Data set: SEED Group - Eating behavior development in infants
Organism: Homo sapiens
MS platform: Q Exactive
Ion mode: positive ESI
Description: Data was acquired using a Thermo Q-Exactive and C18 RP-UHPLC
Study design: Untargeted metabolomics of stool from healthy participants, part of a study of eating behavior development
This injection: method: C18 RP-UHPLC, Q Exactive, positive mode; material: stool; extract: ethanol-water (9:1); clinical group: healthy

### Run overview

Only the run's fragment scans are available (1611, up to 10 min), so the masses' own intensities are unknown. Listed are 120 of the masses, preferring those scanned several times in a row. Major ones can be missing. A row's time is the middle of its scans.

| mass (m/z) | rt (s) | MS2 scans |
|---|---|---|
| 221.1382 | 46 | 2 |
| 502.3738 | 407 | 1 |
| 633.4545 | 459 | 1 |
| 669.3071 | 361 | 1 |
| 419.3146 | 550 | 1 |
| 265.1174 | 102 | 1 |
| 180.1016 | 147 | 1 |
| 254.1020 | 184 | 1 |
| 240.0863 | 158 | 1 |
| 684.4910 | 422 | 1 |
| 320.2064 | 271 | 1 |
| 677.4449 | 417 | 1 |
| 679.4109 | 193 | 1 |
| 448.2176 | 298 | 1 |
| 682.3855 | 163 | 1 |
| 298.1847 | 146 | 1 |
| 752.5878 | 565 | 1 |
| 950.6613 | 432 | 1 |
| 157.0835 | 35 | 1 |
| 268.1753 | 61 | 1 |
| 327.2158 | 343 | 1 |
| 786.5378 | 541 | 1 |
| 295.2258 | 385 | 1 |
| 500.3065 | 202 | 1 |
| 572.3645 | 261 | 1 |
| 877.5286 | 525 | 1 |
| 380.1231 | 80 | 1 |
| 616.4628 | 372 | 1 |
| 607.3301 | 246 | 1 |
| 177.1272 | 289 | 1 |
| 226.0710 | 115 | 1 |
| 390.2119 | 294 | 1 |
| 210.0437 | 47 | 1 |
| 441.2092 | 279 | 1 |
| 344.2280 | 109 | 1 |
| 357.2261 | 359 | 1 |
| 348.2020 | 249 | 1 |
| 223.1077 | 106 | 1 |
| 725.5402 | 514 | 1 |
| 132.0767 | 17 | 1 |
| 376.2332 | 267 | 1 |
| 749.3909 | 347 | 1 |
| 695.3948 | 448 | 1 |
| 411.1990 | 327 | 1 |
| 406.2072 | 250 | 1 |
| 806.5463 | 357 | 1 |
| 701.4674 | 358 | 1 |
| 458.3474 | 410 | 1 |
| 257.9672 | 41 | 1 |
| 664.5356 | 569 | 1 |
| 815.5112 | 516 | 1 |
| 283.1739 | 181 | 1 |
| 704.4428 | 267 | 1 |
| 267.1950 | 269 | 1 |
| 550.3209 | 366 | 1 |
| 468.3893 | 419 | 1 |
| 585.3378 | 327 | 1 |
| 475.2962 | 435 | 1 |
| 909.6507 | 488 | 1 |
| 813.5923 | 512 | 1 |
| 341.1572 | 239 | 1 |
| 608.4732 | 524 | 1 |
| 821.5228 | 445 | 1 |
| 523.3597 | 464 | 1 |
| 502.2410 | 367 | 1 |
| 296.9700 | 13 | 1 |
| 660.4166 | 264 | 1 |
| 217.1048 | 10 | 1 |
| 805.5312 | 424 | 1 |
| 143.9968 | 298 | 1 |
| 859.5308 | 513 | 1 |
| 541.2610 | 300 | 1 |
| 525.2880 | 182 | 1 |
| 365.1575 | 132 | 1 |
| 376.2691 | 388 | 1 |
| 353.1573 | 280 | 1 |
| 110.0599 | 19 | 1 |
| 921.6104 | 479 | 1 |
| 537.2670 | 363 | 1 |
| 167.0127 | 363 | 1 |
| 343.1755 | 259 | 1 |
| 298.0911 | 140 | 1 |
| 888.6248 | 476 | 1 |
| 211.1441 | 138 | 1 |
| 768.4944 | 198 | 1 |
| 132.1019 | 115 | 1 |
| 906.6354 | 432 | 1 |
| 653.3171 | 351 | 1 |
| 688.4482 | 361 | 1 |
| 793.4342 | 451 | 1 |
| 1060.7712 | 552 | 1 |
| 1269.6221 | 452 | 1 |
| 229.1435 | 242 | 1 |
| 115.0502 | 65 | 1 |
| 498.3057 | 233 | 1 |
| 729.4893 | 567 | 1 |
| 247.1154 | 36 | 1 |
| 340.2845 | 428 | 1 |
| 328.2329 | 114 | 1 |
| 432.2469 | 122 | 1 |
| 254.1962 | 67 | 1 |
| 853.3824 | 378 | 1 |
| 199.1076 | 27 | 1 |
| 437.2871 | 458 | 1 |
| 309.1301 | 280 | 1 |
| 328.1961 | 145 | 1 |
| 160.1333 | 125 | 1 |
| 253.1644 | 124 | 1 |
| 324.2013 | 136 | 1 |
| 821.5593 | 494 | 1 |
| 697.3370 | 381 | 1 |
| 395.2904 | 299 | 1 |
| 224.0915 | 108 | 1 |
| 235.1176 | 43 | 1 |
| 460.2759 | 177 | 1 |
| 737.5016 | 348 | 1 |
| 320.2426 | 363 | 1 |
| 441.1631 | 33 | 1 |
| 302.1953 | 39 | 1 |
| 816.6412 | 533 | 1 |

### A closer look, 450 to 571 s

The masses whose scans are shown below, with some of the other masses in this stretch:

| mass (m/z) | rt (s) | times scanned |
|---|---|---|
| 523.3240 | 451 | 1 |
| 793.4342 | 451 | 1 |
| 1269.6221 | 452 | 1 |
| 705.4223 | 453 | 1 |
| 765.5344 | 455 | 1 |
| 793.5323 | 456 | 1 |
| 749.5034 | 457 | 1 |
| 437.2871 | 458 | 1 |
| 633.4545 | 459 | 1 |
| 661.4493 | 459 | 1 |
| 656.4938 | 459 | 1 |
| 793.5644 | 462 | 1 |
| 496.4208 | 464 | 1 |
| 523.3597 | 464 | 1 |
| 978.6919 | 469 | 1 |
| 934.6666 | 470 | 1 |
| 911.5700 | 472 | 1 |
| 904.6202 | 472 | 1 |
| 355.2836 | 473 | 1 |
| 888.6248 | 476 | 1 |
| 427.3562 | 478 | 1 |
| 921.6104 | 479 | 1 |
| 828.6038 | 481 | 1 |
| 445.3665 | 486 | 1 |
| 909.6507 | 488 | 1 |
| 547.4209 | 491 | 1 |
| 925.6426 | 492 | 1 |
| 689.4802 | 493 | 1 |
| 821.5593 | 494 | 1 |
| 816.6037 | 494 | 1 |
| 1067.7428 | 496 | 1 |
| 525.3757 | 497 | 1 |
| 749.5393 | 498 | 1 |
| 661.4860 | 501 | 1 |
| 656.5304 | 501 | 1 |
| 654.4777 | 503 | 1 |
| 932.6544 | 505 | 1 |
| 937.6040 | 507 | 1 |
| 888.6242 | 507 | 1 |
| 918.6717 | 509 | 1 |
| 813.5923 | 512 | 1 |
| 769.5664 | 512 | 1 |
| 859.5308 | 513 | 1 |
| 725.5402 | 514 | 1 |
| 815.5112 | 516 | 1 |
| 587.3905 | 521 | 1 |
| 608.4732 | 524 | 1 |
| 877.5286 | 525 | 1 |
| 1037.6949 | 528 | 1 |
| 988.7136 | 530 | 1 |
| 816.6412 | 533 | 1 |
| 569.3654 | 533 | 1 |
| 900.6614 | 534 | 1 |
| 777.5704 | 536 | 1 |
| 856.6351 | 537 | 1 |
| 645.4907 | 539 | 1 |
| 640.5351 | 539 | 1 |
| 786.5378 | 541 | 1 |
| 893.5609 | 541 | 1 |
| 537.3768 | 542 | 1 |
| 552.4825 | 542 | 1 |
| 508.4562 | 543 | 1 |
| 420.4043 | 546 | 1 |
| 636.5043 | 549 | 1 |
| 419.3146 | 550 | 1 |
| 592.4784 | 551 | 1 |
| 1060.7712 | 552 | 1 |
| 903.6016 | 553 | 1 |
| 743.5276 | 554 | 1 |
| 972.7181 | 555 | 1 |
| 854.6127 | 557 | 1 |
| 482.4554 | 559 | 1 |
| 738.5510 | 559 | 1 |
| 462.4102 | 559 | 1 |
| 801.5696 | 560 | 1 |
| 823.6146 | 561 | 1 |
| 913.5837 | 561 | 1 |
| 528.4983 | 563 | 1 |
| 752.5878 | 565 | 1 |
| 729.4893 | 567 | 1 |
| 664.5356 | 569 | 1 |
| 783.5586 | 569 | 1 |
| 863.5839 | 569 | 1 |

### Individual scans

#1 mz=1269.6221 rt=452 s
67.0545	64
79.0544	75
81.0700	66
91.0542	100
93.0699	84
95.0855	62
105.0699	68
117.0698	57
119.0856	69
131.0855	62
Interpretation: Fragments with one fitting formula: 131.0855 C10H11+, 119.0856 C9H11+, 117.0698 C9H9+, 105.0699 C8H9+, 95.0855 C7H11+, 93.0699 C7H9+, 91.0542 C7H7+, 81.0700 C6H9+, 79.0544 C6H7+, 67.0545 C5H7+. Commonly read as 91.0542 (benzyl or tropylium), though other structures fit. No formula scored well. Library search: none.

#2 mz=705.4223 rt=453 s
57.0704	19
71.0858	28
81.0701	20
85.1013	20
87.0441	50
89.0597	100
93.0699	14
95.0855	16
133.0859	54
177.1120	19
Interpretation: Fragments with one fitting formula: 95.0855 C7H11+, 93.0699 C7H9+, 89.0597 C4H9O2+, 87.0441 C4H7O2+, 85.1013 C6H13+, 81.0701 C6H9+, 71.0858 C5H11+, 57.0704 C4H9+. Commonly read as 89.0597 (polyethylene glycol unit), though other structures fit. Ranked ion formulas (unconfirmed): C39H61O11+, score 0.24. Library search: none.

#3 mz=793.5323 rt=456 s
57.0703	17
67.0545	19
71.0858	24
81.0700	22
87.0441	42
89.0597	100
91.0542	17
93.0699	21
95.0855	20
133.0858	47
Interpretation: Ion formula probably C39H78NaO14+. Another ion of the same compound would help confirm this. Estimated probability 0.60.
Annotated peaks: 57.0703 C4H9+ | 67.0545 C5H7+ | 71.0858 C5H11+ | 81.0700 C6H9+ | 87.0441 C4H7O2+ | 89.0597 C4H9O2+ | 91.0542 C7H7+ | 93.0699 C7H9+ | 95.0855 C7H11+

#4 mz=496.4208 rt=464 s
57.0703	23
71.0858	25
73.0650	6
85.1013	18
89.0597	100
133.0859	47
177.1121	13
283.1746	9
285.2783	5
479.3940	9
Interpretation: [M+NH4]+ of C26H54O7; a weak lead is 3,6,9,12,15,18-Hexaoxadotriacontan-1-ol, CCCCCCCCCCCCCCOCCOCCOCCOCCOCCOCCO or something close to it. Estimated probability 0.58. Class: Organooxygen compounds.
Annotated peaks: 57.0703 C4H9+ | 71.0858 C5H11+ | 73.0650 C4H9O+ | 85.1013 C6H13+ | 283.1746 C12H27O7+ | 479.3940 C26H55O7+ loss of NH3

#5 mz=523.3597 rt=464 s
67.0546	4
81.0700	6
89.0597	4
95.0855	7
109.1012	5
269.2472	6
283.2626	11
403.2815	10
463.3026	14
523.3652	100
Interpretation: Appears at about the same time as scan 4, and the two masses fit one molecule, C26H54O7, as [M+NH4]+ there and [M+2Na-H]+ here. Going by this scan only: Fragments with one fitting formula: 109.1012 C8H13+, 95.0855 C7H11+, 89.0597 C4H9O2+, 81.0700 C6H9+, 67.0546 C5H7+. Commonly read as 89.0597 (polyethylene glycol unit), though other structures fit. Ranked ion formulas (unconfirmed): C28H52NaO7+, score 0.20. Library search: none.

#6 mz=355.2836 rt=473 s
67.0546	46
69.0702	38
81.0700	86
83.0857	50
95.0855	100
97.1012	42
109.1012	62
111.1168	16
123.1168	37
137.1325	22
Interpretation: Ion formula C21H39O4+; adduct and structure open. Estimated probability 1.00.
Annotated peaks: 67.0546 C5H7+ | 69.0702 C5H9+ | 81.0700 C6H9+ | 83.0857 C6H11+ | 95.0855 C7H11+ | 97.1012 C7H13+ | 109.1012 C8H13+ | 111.1168 C8H15+ | 123.1168 C9H15+ | 137.1325 C10H17+

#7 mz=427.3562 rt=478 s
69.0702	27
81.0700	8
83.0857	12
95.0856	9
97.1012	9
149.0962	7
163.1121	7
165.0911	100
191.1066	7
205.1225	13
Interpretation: Ion formula C29H47O2+; adduct and structure open. Estimated probability 0.99. Class: Prenol lipids.
Annotated peaks: 69.0702 C5H9+ | 81.0700 C6H9+ | 83.0857 C6H11+ | 95.0856 C7H11+ | 97.1012 C7H13+ | 149.0962 C10H13O+ | 163.1121 C11H15O+ | 165.0911 C10H13O2+ | 191.1066 C12H15O2+ | 205.1225 C13H17O2+

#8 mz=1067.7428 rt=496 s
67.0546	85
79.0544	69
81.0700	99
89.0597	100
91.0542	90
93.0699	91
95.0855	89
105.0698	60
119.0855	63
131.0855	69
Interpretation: Fragments with one fitting formula: 131.0855 C10H11+, 119.0855 C9H11+, 105.0698 C8H9+, 95.0855 C7H11+, 93.0699 C7H9+, 91.0542 C7H7+, 89.0597 C4H9O2+, 81.0700 C6H9+, 79.0544 C6H7+, 67.0546 C5H7+. Commonly read as 91.0542 (benzyl or tropylium), 89.0597 (polyethylene glycol unit), though other structures fit. No formula scored well. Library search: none.

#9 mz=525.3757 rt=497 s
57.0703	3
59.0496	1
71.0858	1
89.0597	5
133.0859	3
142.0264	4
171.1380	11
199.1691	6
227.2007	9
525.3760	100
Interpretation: Ion formula C28H54NaO7+; adduct and structure open. Another ion of the same compound would help confirm this. Estimated probability 0.91.
Annotated peaks: 57.0703 C4H9+ | 59.0496 C3H7O+ | 71.0858 C5H11+ | 142.0264 C6H6O4+• | 171.1380 C10H19O2+ | 199.1691 C12H23O2+ | 227.2007 C14H27O2+ | 525.3760 C28H54NaO7+ (precursor)

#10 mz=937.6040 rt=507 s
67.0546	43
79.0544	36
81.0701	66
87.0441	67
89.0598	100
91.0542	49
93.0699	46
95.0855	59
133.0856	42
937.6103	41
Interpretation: Likely formula C46H90O17 ([M+Na]+, ion C46H90NaO17+). Estimated probability 0.91. Class: Carboxylic acids and derivatives. Another ion of the same compound would help confirm this.
Annotated peaks: 67.0546 C5H7+ | 79.0544 C6H7+ | 81.0701 C6H9+ | 87.0441 C4H7O2+ | 89.0598 C4H9O2+ | 91.0542 C7H7+ | 93.0699 C7H9+ | 95.0855 C7H11+ | 937.6103 C46H90NaO17+ (precursor)

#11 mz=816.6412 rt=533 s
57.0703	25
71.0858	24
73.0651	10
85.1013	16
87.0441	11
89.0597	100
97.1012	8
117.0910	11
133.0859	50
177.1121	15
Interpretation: Likely formula C42H86O13 ([M+NH4]+, ion C42H90NO13+). Estimated probability 0.96. Class: Organooxygen compounds.
Chance of each structure for C42H86O13 [M+NH4]+: CCCCCCCCCCCCCCCCCCOCCOCCOCCOCCOCCOCCOCCOCCOCCOCCOCCOCCO, p=49% | not listed, p=51%
Annotated peaks: 57.0703 C4H9+ | 71.0858 C5H11+ | 73.0651 C4H9O+ | 85.1013 C6H13+ | 87.0441 C4H7O2+ | 89.0597 C4H9O2+ | 97.1012 C7H13+ | 117.0910 C6H13O2+ | 177.1121 C8H17O4+

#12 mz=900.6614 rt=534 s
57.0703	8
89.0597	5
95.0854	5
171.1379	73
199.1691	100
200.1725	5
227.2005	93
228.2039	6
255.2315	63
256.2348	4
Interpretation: Likely formula C46H90O15 ([M+NH4]+, ion C46H94NO15+). Estimated probability 0.97. Class: Glycerolipids.
Chance of each structure for C46H90O15 [M+NH4]+: CCCCCCCCCCCC(=O)OCCOCCOCCOCCOCCOCCOCCOCCOCCOCCOCCOCCOC(=O)CCCCCCCCC, p=48% | CCCCCCCCCCCCCC(=O)OCCOCCOCCOCCOCCOCCOCCOCCOCCOCCOCCOCCOC(=O)CCCCCCC (in silico), p=8% | not listed, p=44%
Annotated peaks: 57.0703 C4H9+ | 89.0597 C4H9O2+ | 95.0854 C7H11+ | 171.1379 C10H19O2+ | 199.1691 C12H23O2+ | 227.2005 C14H27O2+ | 255.2315 C16H31O2+

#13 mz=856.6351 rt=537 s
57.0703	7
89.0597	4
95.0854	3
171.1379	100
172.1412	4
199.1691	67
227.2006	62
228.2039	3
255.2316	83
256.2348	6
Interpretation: Likely formula C44H86O14 ([M+NH4]+, ion C44H90NO14+). Estimated probability 0.99.
Chance of each structure for C44H86O14 [M+NH4]+: CCCCCCCCCCCC(=O)OCCOCCOCCOCCOCCOCCOCCOCCOCCOCCOCCOC(=O)CCCCCCCCC, p=25% | CCCCCCCCCCCCCC(=O)OCCOCCOCCOCCOCCOCCOCCOCCOCCOCCOCCOC(=O)CCCCCCC (in silico), p=16% | not listed, p=59%
Annotated peaks: 57.0703 C4H9+ | 171.1379 C10H19O2+ | 199.1691 C12H23O2+ | 227.2006 C14H27O2+ | 255.2316 C16H31O2+

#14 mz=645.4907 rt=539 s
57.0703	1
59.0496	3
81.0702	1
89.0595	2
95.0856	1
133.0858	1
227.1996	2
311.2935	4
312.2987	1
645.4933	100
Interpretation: Likely formula C34H70O9 ([M+Na]+, ion C34H70NaO9+). Estimated probability 0.92. Class: Organooxygen compounds. Another ion of the same compound would help confirm this.
Annotated peaks: 57.0703 C4H9+ | 59.0496 C3H7O+ | 81.0702 C6H9+ | 95.0856 C7H11+ | 227.1996 C14H27O2+ | 311.2935 C20H39O2+ | 645.4933 C34H70NaO9+ (precursor)

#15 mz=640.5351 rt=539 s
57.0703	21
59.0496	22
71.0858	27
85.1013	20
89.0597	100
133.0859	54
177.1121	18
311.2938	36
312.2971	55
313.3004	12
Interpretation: Appears at about the same time as scan 14, and the two masses fit one molecule, C34H70O9, as [M+Na]+ there and [M+NH4]+ here. [M+NH4]+ of C34H70O9; a weak lead is CCCCCCCCCCCCCCCCCCOCCOCCOCCOCCOCCOCCOCCOCCO or something close to it. Estimated probability 0.53. Class: Organooxygen compounds.
Annotated peaks: 57.0703 C4H9+ | 59.0496 C3H7O+ | 71.0858 C5H11+ | 85.1013 C6H13+ | 311.2938 C20H39O2+

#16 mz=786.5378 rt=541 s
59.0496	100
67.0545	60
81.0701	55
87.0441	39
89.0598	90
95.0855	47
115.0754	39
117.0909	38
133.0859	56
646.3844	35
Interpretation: Fragments with one fitting formula: 115.0754 C6H11O2+, 95.0855 C7H11+, 89.0598 C4H9O2+, 87.0441 C4H7O2+, 81.0701 C6H9+, 67.0545 C5H7+, 59.0496 C3H7O+. Commonly read as 89.0598 (polyethylene glycol unit), though other structures fit. No formula scored well. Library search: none.

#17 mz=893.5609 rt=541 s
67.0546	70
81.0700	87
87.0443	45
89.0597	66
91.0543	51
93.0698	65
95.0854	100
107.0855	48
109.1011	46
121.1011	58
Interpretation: Ion formula probably C44H86KO15+. Another ion of the same compound would help confirm this. Estimated probability 0.51.
Annotated peaks: 67.0546 C5H7+ | 81.0700 C6H9+ | 87.0443 C4H7O2+ | 89.0597 C4H9O2+ | 91.0543 C7H7+ | 93.0698 C7H9+ | 95.0854 C7H11+ | 107.0855 C8H11+ | 109.1011 C8H13+ | 121.1011 C9H13+

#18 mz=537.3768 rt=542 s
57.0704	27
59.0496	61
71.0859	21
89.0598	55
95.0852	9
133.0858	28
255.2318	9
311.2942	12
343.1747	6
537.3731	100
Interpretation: Ranked ion formulas (unconfirmed): C31H53O7+, score 0.55. Top candidate: [M+H]+ of C31H52O7. Assuming C31H53O7+: peaks explained: 343.1747 C17H27O7+, 311.2942 C20H39O2+, 255.2318 C16H31O2+, 95.0852 C7H11+, 71.0859 C5H11+, 59.0496 C3H7O+, 57.0704 C4H9+. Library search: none.

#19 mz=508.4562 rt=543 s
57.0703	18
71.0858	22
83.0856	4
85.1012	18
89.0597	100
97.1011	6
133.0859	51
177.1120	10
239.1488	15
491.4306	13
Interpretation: Likely formula C28H58O6 ([M+NH4]+, ion C28H62NO6+). Estimated probability 0.92. Class: Organooxygen compounds.
Chance of each structure for C28H58O6 [M+NH4]+: 2-[2-[2-[2-(2-octadecoxyethoxy)ethoxy]ethoxy]ethoxy]ethanol, CCCCCCCCCCCCCCCCCCOCCOCCOCCOCCOCCO, p=49% | not listed, p=51%
Annotated peaks: 57.0703 C4H9+ | 71.0858 C5H11+ | 85.1012 C6H13+ | 97.1011 C7H13+ | 239.1488 C10H23O6+ | 491.4306 C28H59O6+ loss of NH3

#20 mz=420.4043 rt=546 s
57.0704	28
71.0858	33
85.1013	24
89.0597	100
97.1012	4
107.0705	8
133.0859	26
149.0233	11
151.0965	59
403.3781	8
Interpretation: Likely formula C24H50O4 ([M+NH4]+, ion C24H54NO4+). Estimated probability 0.99. Class: Organooxygen compounds.
Chance of each structure for C24H50O4 [M+NH4]+: 2-[2-(2-octadecoxyethoxy)ethoxy]ethanol, CCCCCCCCCCCCCCCCCCOCCOCCOCCO, p=46% | CC(C)CCCCCCCCCCCCCCCOCCOCCOCCO (in silico), p=6% | not listed, p=48%
Annotated peaks: 57.0704 C4H9+ | 71.0858 C5H11+ | 85.1013 C6H13+ | 97.1012 C7H13+ | 107.0705 C4H11O3+ | 151.0965 C6H15O4+ | 403.3781 C24H51O4+ loss of NH3

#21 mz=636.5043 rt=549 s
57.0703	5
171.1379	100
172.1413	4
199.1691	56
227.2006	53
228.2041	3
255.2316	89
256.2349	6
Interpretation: Likely formula C34H66O9 ([M+NH4]+, ion C34H70NO9+). Estimated probability 0.98.
Chance of each structure for C34H66O9 [M+NH4]+: CCCCCCCCCCCCCC(=O)OCCOCCOCCOCCOCCOCCOC(=O)CCCCCCC (in silico), p=20% | CCCCCCCCCCCC(=O)OCCOCCOCCOCCOCCOCCOC(=O)CCCCCCCCC, p=3% | not listed, p=77%
Annotated peaks: 57.0703 C4H9+ | 171.1379 C10H19O2+ | 199.1691 C12H23O2+ | 227.2006 C14H27O2+ | 255.2316 C16H31O2+

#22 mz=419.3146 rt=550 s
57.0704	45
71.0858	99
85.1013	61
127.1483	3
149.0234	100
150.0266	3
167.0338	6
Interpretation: Formula only (level 4): ion C26H43O4+; adduct uncertain.
Annotated peaks: 57.0704 C4H9+ | 71.0858 C5H11+ | 85.1013 C6H13+ | 149.0234 C8H5O3+ | 167.0338 C8H7O4+

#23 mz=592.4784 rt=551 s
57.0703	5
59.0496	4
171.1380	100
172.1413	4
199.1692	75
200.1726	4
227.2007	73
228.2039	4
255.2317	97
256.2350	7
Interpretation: Likely formula C32H62O8 ([M+NH4]+, ion C32H66NO8+). Estimated probability 0.95. Class: Glycerolipids.
Chance of each structure for C32H62O8 [M+NH4]+: CCCCCCCCCCCCCC(=O)OCCOCCOCCOCCOCCOC(=O)CCCCCCC (in silico), p=20% | CCCCCCCCCCCC(=O)OCCOCCOCCOCCOCCOC(=O)CCCCCCCCC, p=4% | not listed, p=76%
Annotated peaks: 57.0703 C4H9+ | 59.0496 C3H7O+ | 171.1380 C10H19O2+ | 199.1692 C12H23O2+ | 227.2007 C14H27O2+ | 255.2317 C16H31O2+

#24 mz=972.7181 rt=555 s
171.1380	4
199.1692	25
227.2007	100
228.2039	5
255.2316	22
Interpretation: Likely formula C50H98O16 ([M+NH4]+, ion C50H102NO16+). Estimated probability 0.94. Class: Glycerolipids.
Annotated peaks: 199.1692 C12H23O2+ | 227.2007 C14H27O2+ | 255.2316 C16H31O2+

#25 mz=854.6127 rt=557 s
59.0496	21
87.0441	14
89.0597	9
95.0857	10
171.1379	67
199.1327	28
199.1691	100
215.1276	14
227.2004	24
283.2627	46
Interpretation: Fragments with one fitting formula: 171.1379 C10H19O2+, 95.0857 C7H11+, 89.0597 C4H9O2+, 87.0441 C4H7O2+, 59.0496 C3H7O+. No formula scored well. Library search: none.

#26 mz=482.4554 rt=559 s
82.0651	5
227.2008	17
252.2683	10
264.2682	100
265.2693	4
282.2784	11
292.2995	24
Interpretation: Lipid: Cer 18:1;O2/12:0 (C30H59NO3, [M+H]+).
Annotated peaks: 82.0651 C5H8N+ | 227.2008 C14H27O2+ | 252.2683 C17H34N+ | 264.2682 C18H34N+ | 282.2784 C18H36NO+ | 292.2995 C20H38N+ loss of C10H22O3

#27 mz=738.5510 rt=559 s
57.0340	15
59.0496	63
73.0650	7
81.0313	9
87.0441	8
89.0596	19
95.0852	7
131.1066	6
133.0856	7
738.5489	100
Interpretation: Ranked ion formulas (unconfirmed): C42H76NO9+, score 0.64. Top candidate: [M+H]+ of C42H75NO9. Assuming C42H76NO9+: assigned product ions: 131.1066 C7H15O2+, 95.0852 C7H11+, 87.0441 C4H7O2+, 73.0650 C4H9O+, 59.0496 C3H7O+, 57.0340 C3H5O+. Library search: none.

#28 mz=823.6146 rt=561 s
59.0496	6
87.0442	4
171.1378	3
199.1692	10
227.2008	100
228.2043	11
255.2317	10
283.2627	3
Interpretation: Ion formula probably C44H87O13+. Another ion of the same compound would help confirm this. Estimated probability 0.62.
Annotated peaks: 59.0496 C3H7O+ | 87.0442 C4H7O2+ | 199.1692 C12H23O2+ | 227.2008 C14H27O2+ | 255.2317 C16H31O2+

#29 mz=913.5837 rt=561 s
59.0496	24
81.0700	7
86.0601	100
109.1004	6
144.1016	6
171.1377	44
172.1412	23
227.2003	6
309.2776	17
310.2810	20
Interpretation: Fragments with one fitting formula: 109.1004 C8H13+, 86.0601 C4H8NO+, 81.0700 C6H9+, 59.0496 C3H7O+. No formula scored well. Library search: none.

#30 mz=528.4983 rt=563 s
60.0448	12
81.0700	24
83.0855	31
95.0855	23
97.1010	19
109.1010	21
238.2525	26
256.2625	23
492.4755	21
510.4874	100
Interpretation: Likely formula C32H65NO4 ([M+H]+, ion C32H66NO4+). Estimated probability 0.98. Class: Sphingolipids.
Annotated peaks: 60.0448 C2H6NO+ | 81.0700 C6H9+ | 83.0855 C6H11+ | 95.0855 C7H11+ | 97.1010 C7H13+ | 109.1010 C8H13+ | 238.2525 C16H32N+ | 256.2625 C16H34NO+ | 492.4755 C32H62NO2+ loss of 2 H2O | 510.4874 C32H64NO3+ loss of H2O

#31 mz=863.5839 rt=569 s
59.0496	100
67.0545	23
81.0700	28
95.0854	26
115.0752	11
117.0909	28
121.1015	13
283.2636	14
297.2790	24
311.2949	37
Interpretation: Fragments with one fitting formula: 121.1015 C9H13+, 117.0909 C6H13O2+, 115.0752 C6H11O2+, 95.0854 C7H11+, 81.0700 C6H9+, 67.0545 C5H7+, 59.0496 C3H7O+. No formula scored well. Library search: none.

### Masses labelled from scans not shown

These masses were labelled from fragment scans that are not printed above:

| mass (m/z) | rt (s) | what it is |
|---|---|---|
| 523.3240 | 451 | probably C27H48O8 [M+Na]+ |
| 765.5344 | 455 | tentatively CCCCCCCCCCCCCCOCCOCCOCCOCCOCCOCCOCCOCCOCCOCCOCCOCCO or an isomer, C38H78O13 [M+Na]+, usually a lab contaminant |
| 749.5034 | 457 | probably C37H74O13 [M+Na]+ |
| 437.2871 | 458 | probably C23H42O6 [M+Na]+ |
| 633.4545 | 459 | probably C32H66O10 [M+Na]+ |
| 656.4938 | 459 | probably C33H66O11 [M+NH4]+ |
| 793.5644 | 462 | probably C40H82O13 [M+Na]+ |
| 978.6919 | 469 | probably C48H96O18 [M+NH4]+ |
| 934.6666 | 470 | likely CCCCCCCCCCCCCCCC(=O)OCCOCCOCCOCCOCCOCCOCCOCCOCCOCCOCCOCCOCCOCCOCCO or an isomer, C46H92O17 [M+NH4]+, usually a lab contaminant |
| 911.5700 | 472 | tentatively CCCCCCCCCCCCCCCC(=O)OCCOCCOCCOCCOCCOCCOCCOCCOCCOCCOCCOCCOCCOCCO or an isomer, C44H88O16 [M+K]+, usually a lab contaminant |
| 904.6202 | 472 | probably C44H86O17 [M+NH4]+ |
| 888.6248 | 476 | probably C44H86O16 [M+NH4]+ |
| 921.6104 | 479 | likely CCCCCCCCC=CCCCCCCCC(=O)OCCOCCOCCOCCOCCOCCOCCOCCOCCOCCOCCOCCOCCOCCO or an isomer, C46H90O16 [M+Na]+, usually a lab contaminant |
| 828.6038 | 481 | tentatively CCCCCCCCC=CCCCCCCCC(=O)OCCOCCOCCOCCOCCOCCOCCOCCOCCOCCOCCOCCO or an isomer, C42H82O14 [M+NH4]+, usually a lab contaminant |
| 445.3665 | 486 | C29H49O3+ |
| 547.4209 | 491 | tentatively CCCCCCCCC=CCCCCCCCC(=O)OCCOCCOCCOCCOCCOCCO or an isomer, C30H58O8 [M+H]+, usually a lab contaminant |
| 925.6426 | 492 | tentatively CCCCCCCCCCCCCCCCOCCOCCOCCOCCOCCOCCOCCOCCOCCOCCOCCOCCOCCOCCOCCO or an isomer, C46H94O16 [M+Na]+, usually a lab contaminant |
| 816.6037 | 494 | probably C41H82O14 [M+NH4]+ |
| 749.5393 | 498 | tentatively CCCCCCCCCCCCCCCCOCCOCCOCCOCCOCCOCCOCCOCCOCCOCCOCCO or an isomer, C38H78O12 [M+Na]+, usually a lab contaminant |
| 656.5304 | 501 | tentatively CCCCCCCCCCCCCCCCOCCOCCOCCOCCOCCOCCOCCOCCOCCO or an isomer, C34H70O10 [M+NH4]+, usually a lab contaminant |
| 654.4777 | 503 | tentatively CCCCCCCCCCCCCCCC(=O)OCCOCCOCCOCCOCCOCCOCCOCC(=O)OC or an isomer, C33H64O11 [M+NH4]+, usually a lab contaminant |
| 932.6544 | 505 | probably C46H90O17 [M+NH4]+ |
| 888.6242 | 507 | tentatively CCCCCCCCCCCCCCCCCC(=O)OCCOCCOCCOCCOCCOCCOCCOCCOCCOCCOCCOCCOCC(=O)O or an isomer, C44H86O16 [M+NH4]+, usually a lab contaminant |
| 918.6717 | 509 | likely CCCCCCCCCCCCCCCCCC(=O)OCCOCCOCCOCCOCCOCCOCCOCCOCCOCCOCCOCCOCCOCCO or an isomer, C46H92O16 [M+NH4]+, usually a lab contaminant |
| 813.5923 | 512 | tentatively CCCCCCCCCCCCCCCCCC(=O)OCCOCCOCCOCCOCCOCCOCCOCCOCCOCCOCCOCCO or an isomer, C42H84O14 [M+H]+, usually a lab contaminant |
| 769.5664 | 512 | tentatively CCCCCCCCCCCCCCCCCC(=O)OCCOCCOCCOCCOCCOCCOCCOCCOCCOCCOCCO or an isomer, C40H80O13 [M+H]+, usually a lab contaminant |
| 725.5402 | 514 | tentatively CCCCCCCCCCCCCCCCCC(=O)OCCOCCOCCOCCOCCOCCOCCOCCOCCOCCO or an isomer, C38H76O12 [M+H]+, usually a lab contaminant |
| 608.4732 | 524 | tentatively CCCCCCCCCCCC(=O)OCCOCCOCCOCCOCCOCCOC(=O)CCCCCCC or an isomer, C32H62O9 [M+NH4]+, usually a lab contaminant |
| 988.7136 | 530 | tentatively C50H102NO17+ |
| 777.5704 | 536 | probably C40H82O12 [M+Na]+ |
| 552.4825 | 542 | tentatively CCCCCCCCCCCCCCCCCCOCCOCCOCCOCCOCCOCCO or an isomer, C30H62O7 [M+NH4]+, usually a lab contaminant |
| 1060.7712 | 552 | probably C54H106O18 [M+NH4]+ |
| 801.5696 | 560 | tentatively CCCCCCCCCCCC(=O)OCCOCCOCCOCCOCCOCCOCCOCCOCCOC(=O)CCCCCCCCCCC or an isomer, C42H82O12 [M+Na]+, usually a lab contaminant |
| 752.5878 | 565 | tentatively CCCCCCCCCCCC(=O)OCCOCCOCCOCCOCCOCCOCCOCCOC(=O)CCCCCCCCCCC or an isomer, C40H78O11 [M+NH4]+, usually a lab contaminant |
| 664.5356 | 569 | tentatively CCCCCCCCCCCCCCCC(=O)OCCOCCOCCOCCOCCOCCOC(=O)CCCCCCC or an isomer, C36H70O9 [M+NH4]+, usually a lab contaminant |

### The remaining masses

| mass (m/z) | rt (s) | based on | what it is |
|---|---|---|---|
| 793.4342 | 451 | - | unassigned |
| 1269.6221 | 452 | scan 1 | unassigned |
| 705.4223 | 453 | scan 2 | unassigned |
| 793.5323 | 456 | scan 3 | tentatively C39H78NaO14+ |
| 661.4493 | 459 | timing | probably [M+Na]+ of the molecule that gives 656.4938 (C33H66O11) |
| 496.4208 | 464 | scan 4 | tentatively 3,6,9,12,15,18-Hexaoxadotriacontan-1-ol or an isomer, C26H54O7 [M+NH4]+, usually a lab contaminant |
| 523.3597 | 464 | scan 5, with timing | probably [M+2Na-H]+ of the molecule that gives 496.4208 (tentatively 3,6,9,12,15,18-Hexaoxadotriacontan-1-ol or an isomer), usually a lab contaminant |
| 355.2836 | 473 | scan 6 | C21H39O4+ |
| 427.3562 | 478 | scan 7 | C29H47O2+ |
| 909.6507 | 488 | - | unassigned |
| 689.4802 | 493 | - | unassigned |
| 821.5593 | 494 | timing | probably [M+Na]+ of the molecule that gives 816.6037 (C41H82O14) |
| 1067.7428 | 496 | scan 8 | unassigned |
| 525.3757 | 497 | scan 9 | probably C28H54NaO7+ |
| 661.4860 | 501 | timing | probably [M+Na]+ of the molecule that gives 656.5304 (tentatively CCCCCCCCCCCCCCCCOCCOCCOCCOCCOCCOCCOCCOCCOCCO or an isomer), usually a lab contaminant |
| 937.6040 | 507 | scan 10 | probably C46H90O17 [M+Na]+, in a PEG-type series, so probably a contaminant |
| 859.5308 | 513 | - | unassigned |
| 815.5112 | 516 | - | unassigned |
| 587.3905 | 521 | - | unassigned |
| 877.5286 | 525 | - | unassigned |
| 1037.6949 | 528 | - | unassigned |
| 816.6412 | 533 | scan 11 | probably C42H86O13 [M+NH4]+ |
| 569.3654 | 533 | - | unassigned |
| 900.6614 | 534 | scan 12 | probably C46H90O15 [M+NH4]+ |
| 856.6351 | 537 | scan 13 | probably C44H86O14 [M+NH4]+ |
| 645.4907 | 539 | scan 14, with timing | probably [M+Na]+ of the molecule that gives 640.5351 (tentatively CCCCCCCCCCCCCCCCCCOCCOCCOCCOCCOCCOCCOCCOCCO or an isomer), usually a lab contaminant |
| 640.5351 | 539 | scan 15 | tentatively CCCCCCCCCCCCCCCCCCOCCOCCOCCOCCOCCOCCOCCOCCO or an isomer, C34H70O9 [M+NH4]+, usually a lab contaminant |
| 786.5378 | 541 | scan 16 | unassigned |
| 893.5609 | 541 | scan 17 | tentatively C44H86KO15+ |
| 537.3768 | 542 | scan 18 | unassigned |
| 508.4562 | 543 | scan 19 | probably C28H58O6 [M+NH4]+, in a PEG-type series, so probably a contaminant |
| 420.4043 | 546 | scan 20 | probably C24H50O4 [M+NH4]+, in a PEG-type series, so probably a contaminant |
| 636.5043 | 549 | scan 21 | probably C34H66O9 [M+NH4]+ |
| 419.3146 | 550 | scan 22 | C26H43O4+ |
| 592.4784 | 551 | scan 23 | probably C32H62O8 [M+NH4]+ |
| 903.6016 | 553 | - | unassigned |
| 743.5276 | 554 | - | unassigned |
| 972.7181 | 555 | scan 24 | probably C50H98O16 [M+NH4]+ |
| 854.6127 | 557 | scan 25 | unassigned |
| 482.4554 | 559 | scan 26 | Cer 18:1;O2/12:0, C30H59NO3 [M+H]+ |
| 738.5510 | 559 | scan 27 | unassigned |
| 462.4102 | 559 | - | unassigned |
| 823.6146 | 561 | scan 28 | tentatively C44H87O13+ |
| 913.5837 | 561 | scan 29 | unassigned |
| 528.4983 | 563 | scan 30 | probably C32H65NO4 [M+H]+ |
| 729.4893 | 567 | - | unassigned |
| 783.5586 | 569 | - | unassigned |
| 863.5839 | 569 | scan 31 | unassigned |

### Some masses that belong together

- At 459 s, 2 masses probably come from one molecule, C33H66O11: 656.4938 [M+NH4]+ and 661.4493 [M+Na]+.
- At 464 s, 2 masses probably come from one molecule, tentatively 3,6,9,12,15,18-Hexaoxadotriacontan-1-ol or an isomer (C26H54O7), usually a lab contaminant: 496.4208 [M+NH4]+ and 523.3597 [M+2Na-H]+.
- At 494 s, 2 masses probably come from one molecule, C41H82O14: 816.6037 [M+NH4]+ and 821.5593 [M+Na]+.
- At 501 s, 2 masses probably come from one molecule, tentatively CCCCCCCCCCCCCCCCOCCOCCOCCOCCOCCOCCOCCOCCOCCO or an isomer (C34H70O10), usually a lab contaminant: 656.5304 [M+NH4]+ and 661.4860 [M+Na]+.
- At 539 s, 2 masses probably come from one molecule, tentatively CCCCCCCCCCCCCCCCCCOCCOCCOCCOCCOCCOCCOCCOCCO or an isomer (C34H70O9), usually a lab contaminant: 640.5351 [M+NH4]+ and 645.4907 [M+Na]+.